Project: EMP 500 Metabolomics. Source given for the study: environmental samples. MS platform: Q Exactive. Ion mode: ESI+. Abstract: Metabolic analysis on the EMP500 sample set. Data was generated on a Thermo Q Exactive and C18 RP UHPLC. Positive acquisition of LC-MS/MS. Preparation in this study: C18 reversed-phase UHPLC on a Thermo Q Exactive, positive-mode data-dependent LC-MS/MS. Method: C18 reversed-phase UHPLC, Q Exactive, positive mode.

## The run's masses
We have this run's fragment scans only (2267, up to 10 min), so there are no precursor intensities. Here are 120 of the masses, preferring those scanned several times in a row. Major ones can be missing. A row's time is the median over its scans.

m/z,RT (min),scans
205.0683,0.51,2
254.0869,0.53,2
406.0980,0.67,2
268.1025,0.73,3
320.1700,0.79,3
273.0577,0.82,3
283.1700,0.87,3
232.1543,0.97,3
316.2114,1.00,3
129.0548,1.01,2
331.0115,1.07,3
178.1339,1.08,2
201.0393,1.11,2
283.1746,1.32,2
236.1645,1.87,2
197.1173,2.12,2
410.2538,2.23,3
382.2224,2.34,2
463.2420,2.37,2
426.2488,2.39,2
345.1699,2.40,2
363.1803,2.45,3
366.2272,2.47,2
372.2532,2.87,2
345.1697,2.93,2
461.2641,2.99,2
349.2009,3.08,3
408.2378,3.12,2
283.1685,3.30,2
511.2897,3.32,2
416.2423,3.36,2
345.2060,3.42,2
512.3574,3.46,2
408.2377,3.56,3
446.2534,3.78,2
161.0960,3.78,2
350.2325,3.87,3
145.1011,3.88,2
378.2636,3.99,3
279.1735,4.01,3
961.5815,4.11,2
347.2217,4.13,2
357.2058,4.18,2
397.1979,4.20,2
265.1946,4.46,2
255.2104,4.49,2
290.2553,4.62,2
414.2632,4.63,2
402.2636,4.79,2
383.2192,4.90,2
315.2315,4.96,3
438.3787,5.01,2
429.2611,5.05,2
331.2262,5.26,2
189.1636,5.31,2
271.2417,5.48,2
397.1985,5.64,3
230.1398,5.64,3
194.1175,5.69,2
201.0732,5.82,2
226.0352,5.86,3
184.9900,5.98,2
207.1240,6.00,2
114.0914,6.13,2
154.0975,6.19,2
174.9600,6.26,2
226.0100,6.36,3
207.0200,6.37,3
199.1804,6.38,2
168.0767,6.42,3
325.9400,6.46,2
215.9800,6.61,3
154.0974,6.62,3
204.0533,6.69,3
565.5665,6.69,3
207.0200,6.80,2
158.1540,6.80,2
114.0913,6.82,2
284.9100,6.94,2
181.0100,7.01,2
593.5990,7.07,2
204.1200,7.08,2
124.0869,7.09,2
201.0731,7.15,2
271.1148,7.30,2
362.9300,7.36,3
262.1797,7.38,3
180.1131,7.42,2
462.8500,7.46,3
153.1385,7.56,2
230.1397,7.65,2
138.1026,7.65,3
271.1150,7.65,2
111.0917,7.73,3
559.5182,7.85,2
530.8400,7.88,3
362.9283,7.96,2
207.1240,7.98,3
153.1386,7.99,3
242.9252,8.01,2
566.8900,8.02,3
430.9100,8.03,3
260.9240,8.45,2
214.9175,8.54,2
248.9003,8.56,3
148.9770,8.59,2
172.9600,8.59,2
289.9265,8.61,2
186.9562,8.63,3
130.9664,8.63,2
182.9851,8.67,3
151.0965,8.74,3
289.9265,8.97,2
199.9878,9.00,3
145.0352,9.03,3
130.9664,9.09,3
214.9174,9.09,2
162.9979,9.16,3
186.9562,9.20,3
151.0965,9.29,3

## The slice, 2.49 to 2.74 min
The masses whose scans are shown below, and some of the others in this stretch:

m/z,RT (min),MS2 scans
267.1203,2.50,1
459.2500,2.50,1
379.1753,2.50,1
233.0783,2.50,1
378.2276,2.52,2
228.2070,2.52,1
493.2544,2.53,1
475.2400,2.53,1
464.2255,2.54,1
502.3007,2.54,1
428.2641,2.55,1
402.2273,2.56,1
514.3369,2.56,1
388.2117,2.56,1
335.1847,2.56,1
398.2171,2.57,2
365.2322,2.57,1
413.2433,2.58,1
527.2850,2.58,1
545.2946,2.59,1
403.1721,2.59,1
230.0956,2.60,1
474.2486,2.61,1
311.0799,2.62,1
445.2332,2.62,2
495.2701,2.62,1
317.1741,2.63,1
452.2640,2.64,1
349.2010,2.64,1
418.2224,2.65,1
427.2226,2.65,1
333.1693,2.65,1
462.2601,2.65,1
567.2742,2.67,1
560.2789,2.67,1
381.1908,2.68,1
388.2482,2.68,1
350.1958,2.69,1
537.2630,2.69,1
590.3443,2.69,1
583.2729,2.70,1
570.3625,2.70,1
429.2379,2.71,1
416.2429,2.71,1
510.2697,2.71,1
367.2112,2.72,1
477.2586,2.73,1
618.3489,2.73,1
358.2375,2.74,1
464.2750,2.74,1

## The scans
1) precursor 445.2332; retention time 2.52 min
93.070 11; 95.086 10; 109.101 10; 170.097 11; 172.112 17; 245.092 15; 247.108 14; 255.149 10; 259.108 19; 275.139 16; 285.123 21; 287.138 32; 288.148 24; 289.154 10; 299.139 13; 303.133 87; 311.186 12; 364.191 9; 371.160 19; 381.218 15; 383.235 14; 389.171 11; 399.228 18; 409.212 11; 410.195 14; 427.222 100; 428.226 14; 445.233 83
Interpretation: The ion is C24H33N2O6+. Estimated probability 0.96.
Peak assignments: 93.070 C7H9+ | 95.086 C7H11+ | 109.101 C8H13+ | 170.097 C12H12N+ | 172.112 C12H14N+ | 245.092 C13H13N2O3+ | 247.108 C13H15N2O3+ (C11H18O3 lost) | 255.149 C16H19N2O+ (C8H14O5 lost) | 259.108 C14H15N2O3+ (C10H18O3 lost) | 275.139 C15H19N2O3+ (C9H14O3 lost) | 285.123 C16H17N2O3+ (C8H16O3 lost) | 287.138 C16H19N2O3+ (C8H14O3 lost) | 288.148 C16H20N2O3+• | 299.139 C17H19N2O3+ (C7H14O3 lost) | 303.133 C16H19N2O4+ (C8H14O2 lost) | 311.186 C17H27O5+ (C7H6N2O lost) | 364.191 C23H26NO3+ | 371.160 C20H23N2O5+ (C4H10O lost) | 381.218 C23H29N2O3+ (CH2O2 + H2O lost) | 383.235 C23H31N2O3+ (CH2O3 lost) | 389.171 C20H25N2O6+ (C4H8 lost) | 399.228 C23H31N2O4+ (CH2O2 lost) | 409.212 C24H29N2O4+ (2 H2O lost) | 410.195 C24H28NO5+ (H2O + NH3 lost) | 427.222 C24H31N2O5+ (H2O lost) | 445.233 C24H33N2O6+ precursor

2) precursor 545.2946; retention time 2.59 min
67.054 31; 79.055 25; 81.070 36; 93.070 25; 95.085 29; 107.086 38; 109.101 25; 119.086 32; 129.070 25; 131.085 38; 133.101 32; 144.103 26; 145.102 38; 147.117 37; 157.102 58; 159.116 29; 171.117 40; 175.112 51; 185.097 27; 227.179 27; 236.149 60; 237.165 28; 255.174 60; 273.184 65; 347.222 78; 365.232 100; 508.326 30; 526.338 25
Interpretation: Tentative composition C27H45O11+. Estimated probability 0.59.
Peak assignments: 67.054 C5H7+ | 79.055 C6H7+ | 81.070 C6H9+ | 93.070 C7H9+ | 95.085 C7H11+ | 107.086 C8H11+ | 109.101 C8H13+ | 119.086 C9H11+ | 129.070 C10H9+ | 131.085 C10H11+ | 133.101 C10H13+ | 145.102 C11H13+ | 147.117 C11H15+ | 157.102 C12H13+ | 159.116 C12H15+ | 171.117 C13H15+ | 175.112 C12H15O+ | 227.179 C17H23+ | 237.165 C18H21+ | 255.174 C18H23O+ | 273.184 C18H25O2+ | 347.222 C21H31O4+ (C6H14O7 lost) | 365.232 C21H33O5+ (C6H12O6 lost)

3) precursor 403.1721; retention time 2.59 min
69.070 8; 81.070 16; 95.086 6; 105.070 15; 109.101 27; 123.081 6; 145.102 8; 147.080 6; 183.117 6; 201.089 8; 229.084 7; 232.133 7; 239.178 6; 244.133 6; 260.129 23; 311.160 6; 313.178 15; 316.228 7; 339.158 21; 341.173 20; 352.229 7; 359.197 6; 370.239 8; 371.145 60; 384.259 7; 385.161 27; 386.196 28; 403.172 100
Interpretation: Likely formula C20H28O7 ([M+Na]+, ion C20H28NaO7+). Estimated probability 0.71.
Peak assignments: 69.070 C5H9+ | 81.070 C6H9+ | 95.086 C7H11+ | 105.070 C8H9+ | 109.101 C8H13+ | 123.081 C8H11O+ | 145.102 C11H13+ | 147.080 C10H11O+ | 183.117 C14H15+ | 201.089 C11H14NaO2+ | 229.084 C12H14NaO3+ (C8H14O4 lost) | 311.160 C18H24NaO3+ (C2H4O4 lost) | 313.178 C18H26NaO3+ (C2H2O4 lost) | 339.158 C19H24NaO4+ (CH2O2 + H2O lost) | 341.173 C19H26NaO4+ (CH2O3 lost) | 371.145 C19H24NaO6+ (CH4O lost) | 385.161 C20H26NaO6+ (H2O lost) | 403.172 C20H28NaO7+ precursor

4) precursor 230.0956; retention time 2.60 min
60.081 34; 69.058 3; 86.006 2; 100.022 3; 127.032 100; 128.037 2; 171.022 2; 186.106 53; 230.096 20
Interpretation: Ergothioneine, C9H15N3O2S, [M+H]+, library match (level 2). SMILES C[N+](C)(C)C(Cc1c[nH]c(=S)[nH]1)C(=O)[O-].
Peak assignments: 60.081 C3H10N+ protonated trimethylamine | 86.006 C3H4NS+ (C6H12N2O2 lost) | 100.022 C4H6NS+ (C5H10N2O2 lost) | 127.032 C5H7N2S+ (C4H9NO2 lost) | 171.022 C6H7N2O2S+ (C3H9N lost) | 186.106 C8H16N3S+ (CO2 lost) | 230.096 C9H16N3O2S+ precursor

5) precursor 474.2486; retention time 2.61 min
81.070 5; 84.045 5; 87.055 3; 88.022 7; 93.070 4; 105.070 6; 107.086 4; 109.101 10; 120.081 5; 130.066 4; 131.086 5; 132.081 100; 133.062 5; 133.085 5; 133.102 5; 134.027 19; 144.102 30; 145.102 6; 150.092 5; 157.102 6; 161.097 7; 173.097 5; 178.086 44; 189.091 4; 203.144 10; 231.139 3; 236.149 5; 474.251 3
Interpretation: Low-mass fragments fit 157.102 C12H13+, 145.102 C11H13+, 133.102 C10H13+, 132.081 C9H10N+, 131.086 C10H11+, 109.101 C8H13+, 105.070 C8H9+. No confident formula. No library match.

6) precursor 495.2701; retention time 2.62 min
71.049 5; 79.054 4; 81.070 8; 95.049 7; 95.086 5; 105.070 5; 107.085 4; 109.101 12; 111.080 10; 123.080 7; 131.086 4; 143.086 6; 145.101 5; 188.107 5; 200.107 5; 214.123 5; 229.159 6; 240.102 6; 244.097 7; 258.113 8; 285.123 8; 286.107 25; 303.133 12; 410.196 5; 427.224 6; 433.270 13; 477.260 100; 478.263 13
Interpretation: Precursor loses H2O to 477.260. Low-mass fragments fit 145.101 C11H13+, 143.086 C11H11+, 109.101 C8H13+, 95.086 C7H11+, 81.070 C6H9+. No confident formula. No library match.

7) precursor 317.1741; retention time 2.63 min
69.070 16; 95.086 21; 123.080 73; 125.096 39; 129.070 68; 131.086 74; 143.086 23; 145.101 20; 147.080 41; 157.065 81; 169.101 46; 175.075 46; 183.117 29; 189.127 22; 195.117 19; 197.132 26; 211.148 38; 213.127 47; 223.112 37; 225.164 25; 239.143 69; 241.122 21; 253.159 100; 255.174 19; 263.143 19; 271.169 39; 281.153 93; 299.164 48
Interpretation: The ion is C19H25O4+. Estimated probability 1.00.
Peak assignments: 69.070 C5H9+ | 95.086 C7H11+ | 123.080 C8H11O+ (C11H14O3 lost) | 125.096 C8H13O+ (C11H12O3 lost) | 129.070 C10H9+ (C9H16O4 lost) | 131.086 C10H11+ (C9H14O4 lost) | 143.086 C11H11+ (C8H14O4 lost) | 145.101 C11H13+ (C8H12O4 lost) | 147.080 C10H11O+ (C9H14O3 lost) | 157.065 C11H9O+ (C8H16O3 lost) | 169.101 C13H13+ (C6H12O4 lost) | 175.075 C11H11O2+ (C8H14O2 lost) | 183.117 C14H15+ (C5H10O4 lost) | 189.127 C13H17O+ (C6H8O3 lost) | 195.117 C15H15+ (C4H10O4 lost) | 197.132 C15H17+ (C4H8O4 lost) | 211.148 C16H19+ (C3H6O4 lost) | 213.127 C15H17O+ (C4H8O3 lost) | 223.112 C16H15O+ | 225.164 C17H21+ (C2H4O4 lost) | 239.143 C17H19O+ (C2H6O3 lost) | 241.122 C16H17O2+ (C3H8O2 lost) | 253.159 C18H21O+ (CH2O2 + H2O lost) | 255.174 C18H23O+ (CH2O3 lost) | 263.143 C19H19O+ (3 H2O lost) | 271.169 C18H23O2+ (CH2O2 lost) | 281.153 C19H21O2+ (2 H2O lost) | 299.164 C19H23O3+ (H2O lost)

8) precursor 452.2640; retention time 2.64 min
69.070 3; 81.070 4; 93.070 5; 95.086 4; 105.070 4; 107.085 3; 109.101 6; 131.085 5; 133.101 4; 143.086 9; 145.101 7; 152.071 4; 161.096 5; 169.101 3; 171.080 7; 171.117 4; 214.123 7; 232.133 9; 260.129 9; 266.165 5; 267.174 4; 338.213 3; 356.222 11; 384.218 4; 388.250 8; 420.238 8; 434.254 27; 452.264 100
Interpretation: Likely formula C24H37NO7 ([M+H]+, ion C24H38NO7+). Estimated probability 0.94.
Peak assignments: 69.070 C5H9+ | 81.070 C6H9+ | 93.070 C7H9+ | 95.086 C7H11+ | 105.070 C8H9+ | 107.085 C8H11+ | 109.101 C8H13+ | 131.085 C10H11+ | 133.101 C10H13+ | 143.086 C11H11+ | 145.101 C11H13+ | 152.071 C8H10NO2+ | 161.096 C11H13O+ | 169.101 C13H13+ | 171.080 C12H11O+ | 171.117 C13H15+ | 214.123 C14H16NO+ | 232.133 C14H18NO2+ | 260.129 C15H18NO3+ (C9H20O4 lost) | 338.213 C22H28NO2+ | 356.222 C22H30NO3+ | 384.218 C23H30NO4+ | 388.250 C23H34NO4+ (CH2O2 + H2O lost) | 420.238 C23H34NO6+ (CH4O lost) | 434.254 C24H36NO6+ (H2O lost) | 452.264 C24H38NO7+ precursor

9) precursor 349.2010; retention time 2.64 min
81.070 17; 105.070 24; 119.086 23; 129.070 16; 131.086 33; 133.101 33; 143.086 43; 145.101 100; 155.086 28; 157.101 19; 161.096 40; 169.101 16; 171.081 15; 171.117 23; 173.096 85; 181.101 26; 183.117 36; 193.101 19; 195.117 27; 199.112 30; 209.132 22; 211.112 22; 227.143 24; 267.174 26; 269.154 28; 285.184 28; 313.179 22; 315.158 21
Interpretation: Likely formula C20H28O5 ([M+H]+, ion C20H29O5+). Estimated probability 0.71.
Peak assignments: 81.070 C6H9+ | 105.070 C8H9+ | 119.086 C9H11+ | 129.070 C10H9+ | 131.086 C10H11+ | 133.101 C10H13+ | 143.086 C11H11+ | 145.101 C11H13+ | 155.086 C12H11+ (C8H18O5 lost) | 157.101 C12H13+ (C8H16O5 lost) | 161.096 C11H13O+ (C9H16O4 lost) | 169.101 C13H13+ (C7H16O5 lost) | 171.081 C12H11O+ (C8H18O4 lost) | 171.117 C13H15+ (C7H14O5 lost) | 173.096 C12H13O+ (C8H16O4 lost) | 181.101 C14H13+ | 183.117 C14H15+ (C6H14O5 lost) | 199.112 C14H15O+ (C6H14O4 lost) | 227.143 C16H19O+ (C4H10O4 lost) | 267.174 C19H23O+ | 269.154 C18H21O2+ | 285.184 C19H25O2+ (CH2O2 + H2O lost) | 313.179 C20H25O3+ (2 H2O lost) | 315.158 C19H23O4+

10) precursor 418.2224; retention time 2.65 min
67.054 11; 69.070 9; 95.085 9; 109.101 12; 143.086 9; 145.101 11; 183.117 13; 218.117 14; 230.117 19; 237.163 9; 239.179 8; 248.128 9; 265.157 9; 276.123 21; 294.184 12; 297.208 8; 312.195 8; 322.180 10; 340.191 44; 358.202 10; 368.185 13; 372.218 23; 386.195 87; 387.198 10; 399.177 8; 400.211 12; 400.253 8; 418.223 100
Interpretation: The ion is C23H32NO6+. Estimated probability 1.00.
Peak assignments: 67.054 C5H7+ | 69.070 C5H9+ | 95.085 C7H11+ | 109.101 C8H13+ | 143.086 C11H11+ | 145.101 C11H13+ | 183.117 C14H15+ | 218.117 C13H16NO2+ | 230.117 C14H16NO2+ (C9H16O4 lost) | 237.163 C18H21+ (C5H11NO6 lost) | 239.179 C18H23+ (C5H9NO6 lost) | 248.128 C14H18NO3+ (C9H14O3 lost) | 265.157 C19H21O+ (C4H11NO5 lost) | 276.123 C15H18NO4+ (C8H14O2 lost) | 294.184 C20H24NO+ (C3H8O5 lost) | 297.208 C17H29O4+ (C6H3NO2 lost) | 312.195 C20H26NO2+ (C3H6O4 lost) | 322.180 C21H24NO2+ | 340.191 C21H26NO3+ (C2H6O3 lost) | 358.202 C21H28NO4+ (C2H4O2 lost) | 368.185 C22H26NO4+ | 372.218 C22H30NO4+ (CH2O2 lost) | 386.195 C22H28NO5+ (CH4O lost) | 400.211 C23H30NO5+ (H2O lost) | 418.223 C23H32NO6+ precursor

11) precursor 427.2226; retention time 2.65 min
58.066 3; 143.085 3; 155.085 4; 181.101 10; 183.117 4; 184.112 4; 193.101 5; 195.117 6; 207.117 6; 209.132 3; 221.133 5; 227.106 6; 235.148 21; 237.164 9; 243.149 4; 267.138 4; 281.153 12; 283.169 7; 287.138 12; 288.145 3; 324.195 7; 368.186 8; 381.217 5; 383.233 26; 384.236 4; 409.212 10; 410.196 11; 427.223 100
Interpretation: The ion is C24H31N2O5+. Estimated probability 0.97.
Peak assignments: 58.066 C3H8N+ | 143.085 C11H11+ | 155.085 C12H11+ | 181.101 C14H13+ | 183.117 C14H15+ | 184.112 C13H14N+ | 193.101 C15H13+ | 195.117 C15H15+ | 207.117 C16H15+ | 209.132 C16H17+ | 221.133 C17H17+ | 227.106 C15H15O2+ | 235.148 C18H19+ (C6H12N2O5 lost) | 237.164 C18H21+ (C6H10N2O5 lost) | 243.149 C15H19N2O+ (C9H12O4 lost) | 267.138 C18H19O2+ (C6H12N2O3 lost) | 281.153 C19H21O2+ (C5H10N2O3 lost) | 283.169 C19H23O2+ (C5H8N2O3 lost) | 287.138 C16H19N2O3+ (C8H12O2 lost) | 324.195 C21H26NO2+ (C3H5NO3 lost) | 368.186 C22H26NO4+ (C2H5NO lost) | 381.217 C23H29N2O3+ (CH2O2 lost) | 383.233 C23H31N2O3+ (CO2 lost) | 409.212 C24H29N2O4+ (H2O lost) | 410.196 C24H28NO5+ (NH3 lost) | 427.223 C24H31N2O5+ precursor

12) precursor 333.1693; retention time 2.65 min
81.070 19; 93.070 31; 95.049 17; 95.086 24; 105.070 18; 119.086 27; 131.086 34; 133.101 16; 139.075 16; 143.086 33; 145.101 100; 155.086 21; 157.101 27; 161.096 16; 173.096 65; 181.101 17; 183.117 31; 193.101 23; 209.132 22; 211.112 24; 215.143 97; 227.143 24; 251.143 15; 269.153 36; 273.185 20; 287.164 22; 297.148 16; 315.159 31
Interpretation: The ion is C19H25O5+. Estimated probability 1.00.
Peak assignments: 81.070 C6H9+ | 93.070 C7H9+ | 95.049 C6H7O+ | 95.086 C7H11+ | 105.070 C8H9+ | 119.086 C9H11+ | 131.086 C10H11+ | 133.101 C10H13+ | 139.075 C8H11O2+ (C11H14O3 lost) | 143.086 C11H11+ (C8H14O5 lost) | 145.101 C11H13+ (C8H12O5 lost) | 155.086 C12H11+ (C7H14O5 lost) | 157.101 C12H13+ (C7H12O5 lost) | 161.096 C11H13O+ (C8H12O4 lost) | 173.096 C12H13O+ (C7H12O4 lost) | 181.101 C14H13+ (C5H12O5 lost) | 183.117 C14H15+ (C5H10O5 lost) | 209.132 C16H17+ (C3H8O5 lost) | 211.112 C15H15O+ (C4H10O4 lost) | 215.143 C15H19O+ (C4H6O4 lost) | 227.143 C16H19O+ (C3H6O4 lost) | 251.143 C18H19O+ | 269.153 C18H21O2+ (CH2O2 + H2O lost) | 287.164 C18H23O3+ (CH2O2 lost) | 297.148 C19H21O3+ (2 H2O lost) | 315.159 C19H23O4+ (H2O lost)

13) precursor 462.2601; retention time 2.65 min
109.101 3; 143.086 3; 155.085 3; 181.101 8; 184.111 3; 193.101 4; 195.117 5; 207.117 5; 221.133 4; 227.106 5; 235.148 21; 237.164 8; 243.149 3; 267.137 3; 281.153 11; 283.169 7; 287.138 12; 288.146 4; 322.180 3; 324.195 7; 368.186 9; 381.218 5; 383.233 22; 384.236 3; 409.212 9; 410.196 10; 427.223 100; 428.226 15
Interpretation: Tentative composition C24H36N3O6+. Estimated probability 0.52.
Peak assignments: 181.101 C14H13+ | 195.117 C15H15+ | 207.117 C16H15+ | 227.106 C15H15O2+ | 235.148 C18H19+ | 237.164 C18H21+ | 281.153 C19H21O2+ (C5H15N3O4 lost) | 283.169 C19H23O2+ (C5H13N3O4 lost) | 287.138 C16H19N2O3+ (C8H17NO3 lost) | 324.195 C21H26NO2+ (C3H10N2O4 lost) | 368.186 C22H26NO4+ | 381.218 C23H29N2O3+ | 383.233 C23H31N2O3+ (CH5NO3 lost) | 409.212 C24H29N2O4+ (2 H2O + NH3 lost) | 427.223 C24H31N2O5+ (H2O + NH3 lost)

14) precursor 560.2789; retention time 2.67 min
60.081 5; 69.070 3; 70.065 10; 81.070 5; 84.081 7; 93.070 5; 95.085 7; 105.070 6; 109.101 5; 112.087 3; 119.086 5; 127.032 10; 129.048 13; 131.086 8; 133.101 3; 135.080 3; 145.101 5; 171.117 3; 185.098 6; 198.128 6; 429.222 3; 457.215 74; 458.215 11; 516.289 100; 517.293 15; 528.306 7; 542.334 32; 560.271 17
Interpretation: Precursor loses CO2 to 516.289. Low-mass fragments fit 145.101 C11H13+, 131.086 C10H11+, 109.101 C8H13+, 105.070 C8H9+, 95.085 C7H11+, 84.081 C5H10N+, 70.065 C4H8N+. No confident formula. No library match.

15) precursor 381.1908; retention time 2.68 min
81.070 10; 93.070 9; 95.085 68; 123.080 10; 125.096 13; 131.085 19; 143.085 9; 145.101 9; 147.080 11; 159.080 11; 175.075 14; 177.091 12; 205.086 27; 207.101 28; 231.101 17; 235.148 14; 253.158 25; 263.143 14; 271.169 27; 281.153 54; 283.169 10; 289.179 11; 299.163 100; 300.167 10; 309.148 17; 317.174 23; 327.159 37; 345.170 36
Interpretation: Comes out with scan 3, and the two masses fit one molecule, C20H28O7, as [M+Na]+ there and [M+H]+ here. That would make the ion C20H29O7+.
Peak assignments: 81.070 C6H9+ | 93.070 C7H9+ | 95.085 C7H11+ | 123.080 C8H11O+ | 125.096 C8H13O+ | 131.085 C10H11+ | 143.085 C11H11+ | 145.101 C11H13+ | 147.080 C10H11O+ | 159.080 C11H11O+ | 175.075 C11H11O2+ | 177.091 C11H13O2+ | 205.086 C12H13O3+ (C8H16O4 lost) | 207.101 C12H15O3+ (C8H14O4 lost) | 231.101 C14H15O3+ (C6H14O4 lost) | 235.148 C18H19+ | 253.158 C18H21O+ | 263.143 C19H19O+ | 271.169 C18H23O2+ (C2H6O5 lost) | 281.153 C19H21O2+ | 283.169 C19H23O2+ | 289.179 C18H25O3+ (C2H4O4 lost) | 299.163 C19H23O3+ | 309.148 C20H21O3+ | 317.174 C19H25O4+ (CH2O2 + H2O lost) | 327.159 C20H23O4+ (3 H2O lost) | 345.170 C20H25O5+ (2 H2O lost)

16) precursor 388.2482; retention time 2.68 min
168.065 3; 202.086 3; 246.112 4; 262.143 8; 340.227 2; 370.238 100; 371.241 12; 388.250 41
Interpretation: Tentative composition C23H34NO4+. Estimated probability 0.65.
Peak assignments: 246.112 C14H16NO3+ (C9H18O lost) | 262.143 C15H20NO3+ (C8H14O lost) | 370.238 C23H32NO3+ (H2O lost) | 388.250 C23H34NO4+ precursor

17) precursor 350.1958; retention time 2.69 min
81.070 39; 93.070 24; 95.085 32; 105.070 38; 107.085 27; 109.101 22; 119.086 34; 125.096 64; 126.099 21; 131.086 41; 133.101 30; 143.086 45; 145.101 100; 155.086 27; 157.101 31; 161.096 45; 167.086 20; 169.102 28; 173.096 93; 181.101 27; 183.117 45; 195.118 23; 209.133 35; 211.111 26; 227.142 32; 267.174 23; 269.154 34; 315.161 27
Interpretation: The ion is C19H28NO5+. Estimated probability 0.99.
Peak assignments: 81.070 C6H9+ | 93.070 C7H9+ | 95.085 C7H11+ | 105.070 C8H9+ | 107.085 C8H11+ | 109.101 C8H13+ | 119.086 C9H11+ | 125.096 C8H13O+ | 131.086 C10H11+ | 133.101 C10H13+ | 143.086 C11H11+ | 145.101 C11H13+ | 155.086 C12H11+ (C7H17NO5 lost) | 157.101 C12H13+ (C7H15NO5 lost) | 161.096 C11H13O+ (C8H15NO4 lost) | 167.086 C13H11+ | 169.102 C13H13+ (C6H15NO5 lost) | 173.096 C12H13O+ (C7H15NO4 lost) | 181.101 C14H13+ | 183.117 C14H15+ (C5H13NO5 lost) | 209.133 C16H17+ | 227.142 C16H19O+ (C3H9NO4 lost) | 269.154 C18H21O2+ | 315.161 C19H23O4+ (H2O + NH3 lost)

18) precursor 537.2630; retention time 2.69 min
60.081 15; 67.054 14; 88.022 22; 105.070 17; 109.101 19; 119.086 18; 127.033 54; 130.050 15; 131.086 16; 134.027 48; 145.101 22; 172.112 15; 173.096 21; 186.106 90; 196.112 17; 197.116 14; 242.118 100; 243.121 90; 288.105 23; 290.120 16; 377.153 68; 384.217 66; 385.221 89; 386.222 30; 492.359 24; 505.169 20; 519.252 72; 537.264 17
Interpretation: Likely formula C27H40N2O7S ([M+H]+, ion C27H41N2O7S+). Estimated probability 0.75.
Peak assignments: 60.081 C3H10N+ | 67.054 C5H7+ | 88.022 C3H6NS+ | 105.070 C8H9+ | 109.101 C8H13+ | 119.086 C9H11+ | 127.033 C5H7N2S+ | 130.050 C5H8NO3+ | 131.086 C10H11+ | 134.027 C4H8NO2S+ | 145.101 C11H13+ | 172.112 C12H14N+ | 173.096 C12H13O+ | 196.112 C14H14N+ | 242.118 C15H16NO2+ | 243.121 C16H19S+ | 288.105 C16H18NO2S+ | 290.120 C16H20NO2S+ | 377.153 C19H25N2O4S+ (C8H16O3 lost) | 384.217 C23H30NO4+ (C4H11NO3S lost) | 519.252 C27H39N2O6S+ (H2O lost) | 537.264 C27H41N2O7S+ precursor

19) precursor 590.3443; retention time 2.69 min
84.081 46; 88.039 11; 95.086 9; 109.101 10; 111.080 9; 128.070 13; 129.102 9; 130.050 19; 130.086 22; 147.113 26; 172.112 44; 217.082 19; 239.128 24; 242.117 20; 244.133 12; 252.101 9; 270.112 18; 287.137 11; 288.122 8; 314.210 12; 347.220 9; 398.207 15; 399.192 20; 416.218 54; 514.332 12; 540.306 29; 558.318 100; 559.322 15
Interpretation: Precursor loses CH4O to 558.318. Low-mass fragments fit 172.112 C12H14N+, 147.113 C6H15N2O2+, 130.050 C5H8NO3+, 109.101 C8H13+, 95.086 C7H11+, 88.039 C3H6NO2+, 84.081 C5H10N+. Possible markers: 84.081 (lysine or pipecolate immonium). No confident formula. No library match.

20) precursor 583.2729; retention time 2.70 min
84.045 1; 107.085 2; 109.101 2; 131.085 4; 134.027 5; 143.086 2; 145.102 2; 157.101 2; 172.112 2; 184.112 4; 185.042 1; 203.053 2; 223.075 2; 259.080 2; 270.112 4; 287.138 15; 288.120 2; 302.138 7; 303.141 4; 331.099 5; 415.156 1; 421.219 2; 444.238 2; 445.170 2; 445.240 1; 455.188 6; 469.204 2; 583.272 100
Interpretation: Precursor loses C6H10O5 to 421.219. Low-mass fragments fit 172.112 C12H14N+, 157.101 C12H13+, 145.102 C11H13+, 143.086 C11H11+, 131.085 C10H11+, 109.101 C8H13+, 107.085 C8H11+, 84.045 C4H6NO+. No confident formula. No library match.

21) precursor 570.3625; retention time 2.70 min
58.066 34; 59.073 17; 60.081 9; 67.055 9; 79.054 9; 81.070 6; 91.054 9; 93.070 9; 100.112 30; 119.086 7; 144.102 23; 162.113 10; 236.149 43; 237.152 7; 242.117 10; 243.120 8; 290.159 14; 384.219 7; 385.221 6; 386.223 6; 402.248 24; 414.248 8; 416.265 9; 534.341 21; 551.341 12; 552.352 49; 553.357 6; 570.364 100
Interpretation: Likely formula C28H53NO9 ([M+Na]+, ion C28H53NNaO9+). Another ion of the same compound would help confirm this. Estimated probability 0.77.
Peak assignments: 58.066 C3H8N+ | 60.081 C3H10N+ | 67.055 C5H7+ | 79.054 C6H7+ | 81.070 C6H9+ | 91.054 C7H7+ | 93.070 C7H9+ | 100.112 C6H14N+ | 119.086 C9H11+ | 144.102 C7H14NO2+ | 162.113 C7H16NO3+ | 236.149 C10H22NO5+ | 242.117 C15H16NO2+ | 243.120 C10H20NaO5+ | 290.159 C13H24NO6+ | 416.265 C21H38NO7+ (C7H15NaO2 lost) | 552.352 C28H51NNaO8+ (H2O lost) | 570.364 C28H53NNaO9+ precursor

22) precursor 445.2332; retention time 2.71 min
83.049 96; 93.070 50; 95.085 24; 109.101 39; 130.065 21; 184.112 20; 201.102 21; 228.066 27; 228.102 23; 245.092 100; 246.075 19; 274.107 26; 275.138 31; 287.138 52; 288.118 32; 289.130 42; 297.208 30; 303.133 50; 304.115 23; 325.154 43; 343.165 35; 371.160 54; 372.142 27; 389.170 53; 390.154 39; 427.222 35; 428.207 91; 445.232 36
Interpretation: Tentative composition C24H33N2O6+. Estimated probability 0.83.
Peak assignments: 83.049 C5H7O+ | 93.070 C7H9+ | 95.085 C7H11+ | 109.101 C8H13+ | 130.065 C9H8N+ | 184.112 C13H14N+ | 201.102 C12H13N2O+ | 228.066 C13H10NO3+ | 228.102 C14H14NO2+ | 245.092 C13H13N2O3+ | 246.075 C13H12NO4+ (C11H21NO2 lost) | 274.107 C15H16NO4+ (C9H17NO2 lost) | 275.138 C15H19N2O3+ (C9H14O3 lost) | 287.138 C16H19N2O3+ (C8H14O3 lost) | 289.130 C16H19NO4+• | 297.208 C17H29O4+ (C7H4N2O2 lost) | 303.133 C16H19N2O4+ (C8H14O2 lost) | 325.154 C19H21N2O3+ (C5H12O3 lost) | 343.165 C19H23N2O4+ (C5H10O2 lost) | 371.160 C20H23N2O5+ (C4H10O lost) | 372.142 C20H22NO6+ (C4H11N lost) | 389.170 C20H25N2O6+ (C4H8 lost) | 427.222 C24H31N2O5+ (H2O lost) | 428.207 C24H30NO6+ (NH3 lost) | 445.232 C24H33N2O6+ precursor

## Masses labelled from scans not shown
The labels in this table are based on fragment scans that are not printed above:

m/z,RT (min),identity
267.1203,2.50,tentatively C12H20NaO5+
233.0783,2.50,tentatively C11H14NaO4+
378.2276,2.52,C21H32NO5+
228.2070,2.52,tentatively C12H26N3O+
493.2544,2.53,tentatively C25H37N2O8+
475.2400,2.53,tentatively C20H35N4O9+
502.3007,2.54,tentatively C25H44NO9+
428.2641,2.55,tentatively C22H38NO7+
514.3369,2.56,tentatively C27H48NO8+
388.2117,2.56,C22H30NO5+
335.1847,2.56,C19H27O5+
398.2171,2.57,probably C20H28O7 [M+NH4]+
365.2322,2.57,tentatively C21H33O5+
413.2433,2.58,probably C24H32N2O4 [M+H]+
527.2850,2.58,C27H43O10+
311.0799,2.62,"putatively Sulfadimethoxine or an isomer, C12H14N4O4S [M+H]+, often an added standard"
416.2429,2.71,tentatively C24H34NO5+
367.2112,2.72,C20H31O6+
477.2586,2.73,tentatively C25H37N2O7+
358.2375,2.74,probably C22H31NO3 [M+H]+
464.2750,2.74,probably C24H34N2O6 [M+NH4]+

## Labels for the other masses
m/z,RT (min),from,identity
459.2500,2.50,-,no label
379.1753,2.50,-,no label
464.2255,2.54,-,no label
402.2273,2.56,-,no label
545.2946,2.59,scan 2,tentatively C27H45O11+
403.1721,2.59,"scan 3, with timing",probably [M+Na]+ of the molecule that gives 381.1908 (C20H28O7)
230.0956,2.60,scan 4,"putatively Ergothioneine, C9H15N3O2S [M+H]+"
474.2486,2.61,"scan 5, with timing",probably [M+Na]+ of the molecule that gives 452.2640 (C24H37NO7)
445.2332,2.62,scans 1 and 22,C24H33N2O6+
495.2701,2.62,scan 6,no label
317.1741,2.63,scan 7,C19H25O4+
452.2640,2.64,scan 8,probably C24H37NO7 [M+H]+
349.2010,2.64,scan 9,probably C20H28O5 [M+H]+
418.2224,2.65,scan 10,C23H32NO6+
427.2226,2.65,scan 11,C24H31N2O5+
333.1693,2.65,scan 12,C19H25O5+
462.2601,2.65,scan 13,tentatively C24H36N3O6+
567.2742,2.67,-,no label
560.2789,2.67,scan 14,no label
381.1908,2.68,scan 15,probably C20H28O7 [M+H]+
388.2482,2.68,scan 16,tentatively C23H34NO4+
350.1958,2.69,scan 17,C19H28NO5+
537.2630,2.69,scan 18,probably C27H40N2O7S [M+H]+
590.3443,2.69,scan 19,no label
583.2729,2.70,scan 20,no label
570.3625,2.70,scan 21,probably C28H53NO9 [M+Na]+
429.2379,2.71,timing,probably [M+H-H2O]+ of the molecule that gives 464.2750 (C24H34N2O6)
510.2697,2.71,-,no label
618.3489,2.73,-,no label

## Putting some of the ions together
- At 2.64 min, 2 masses probably come from one molecule, C24H37NO7: 452.2640 [M+H]+ and 474.2486 [M+Na]+.
- At 2.68 min, 2 masses probably come from one molecule, C20H28O7: 381.1908 [M+H]+ and 403.1721 [M+Na]+.
- At 2.74 min, 2 masses probably come from one molecule, C24H34N2O6: 464.2750 [M+NH4]+ and 429.2379 [M+H-H2O]+.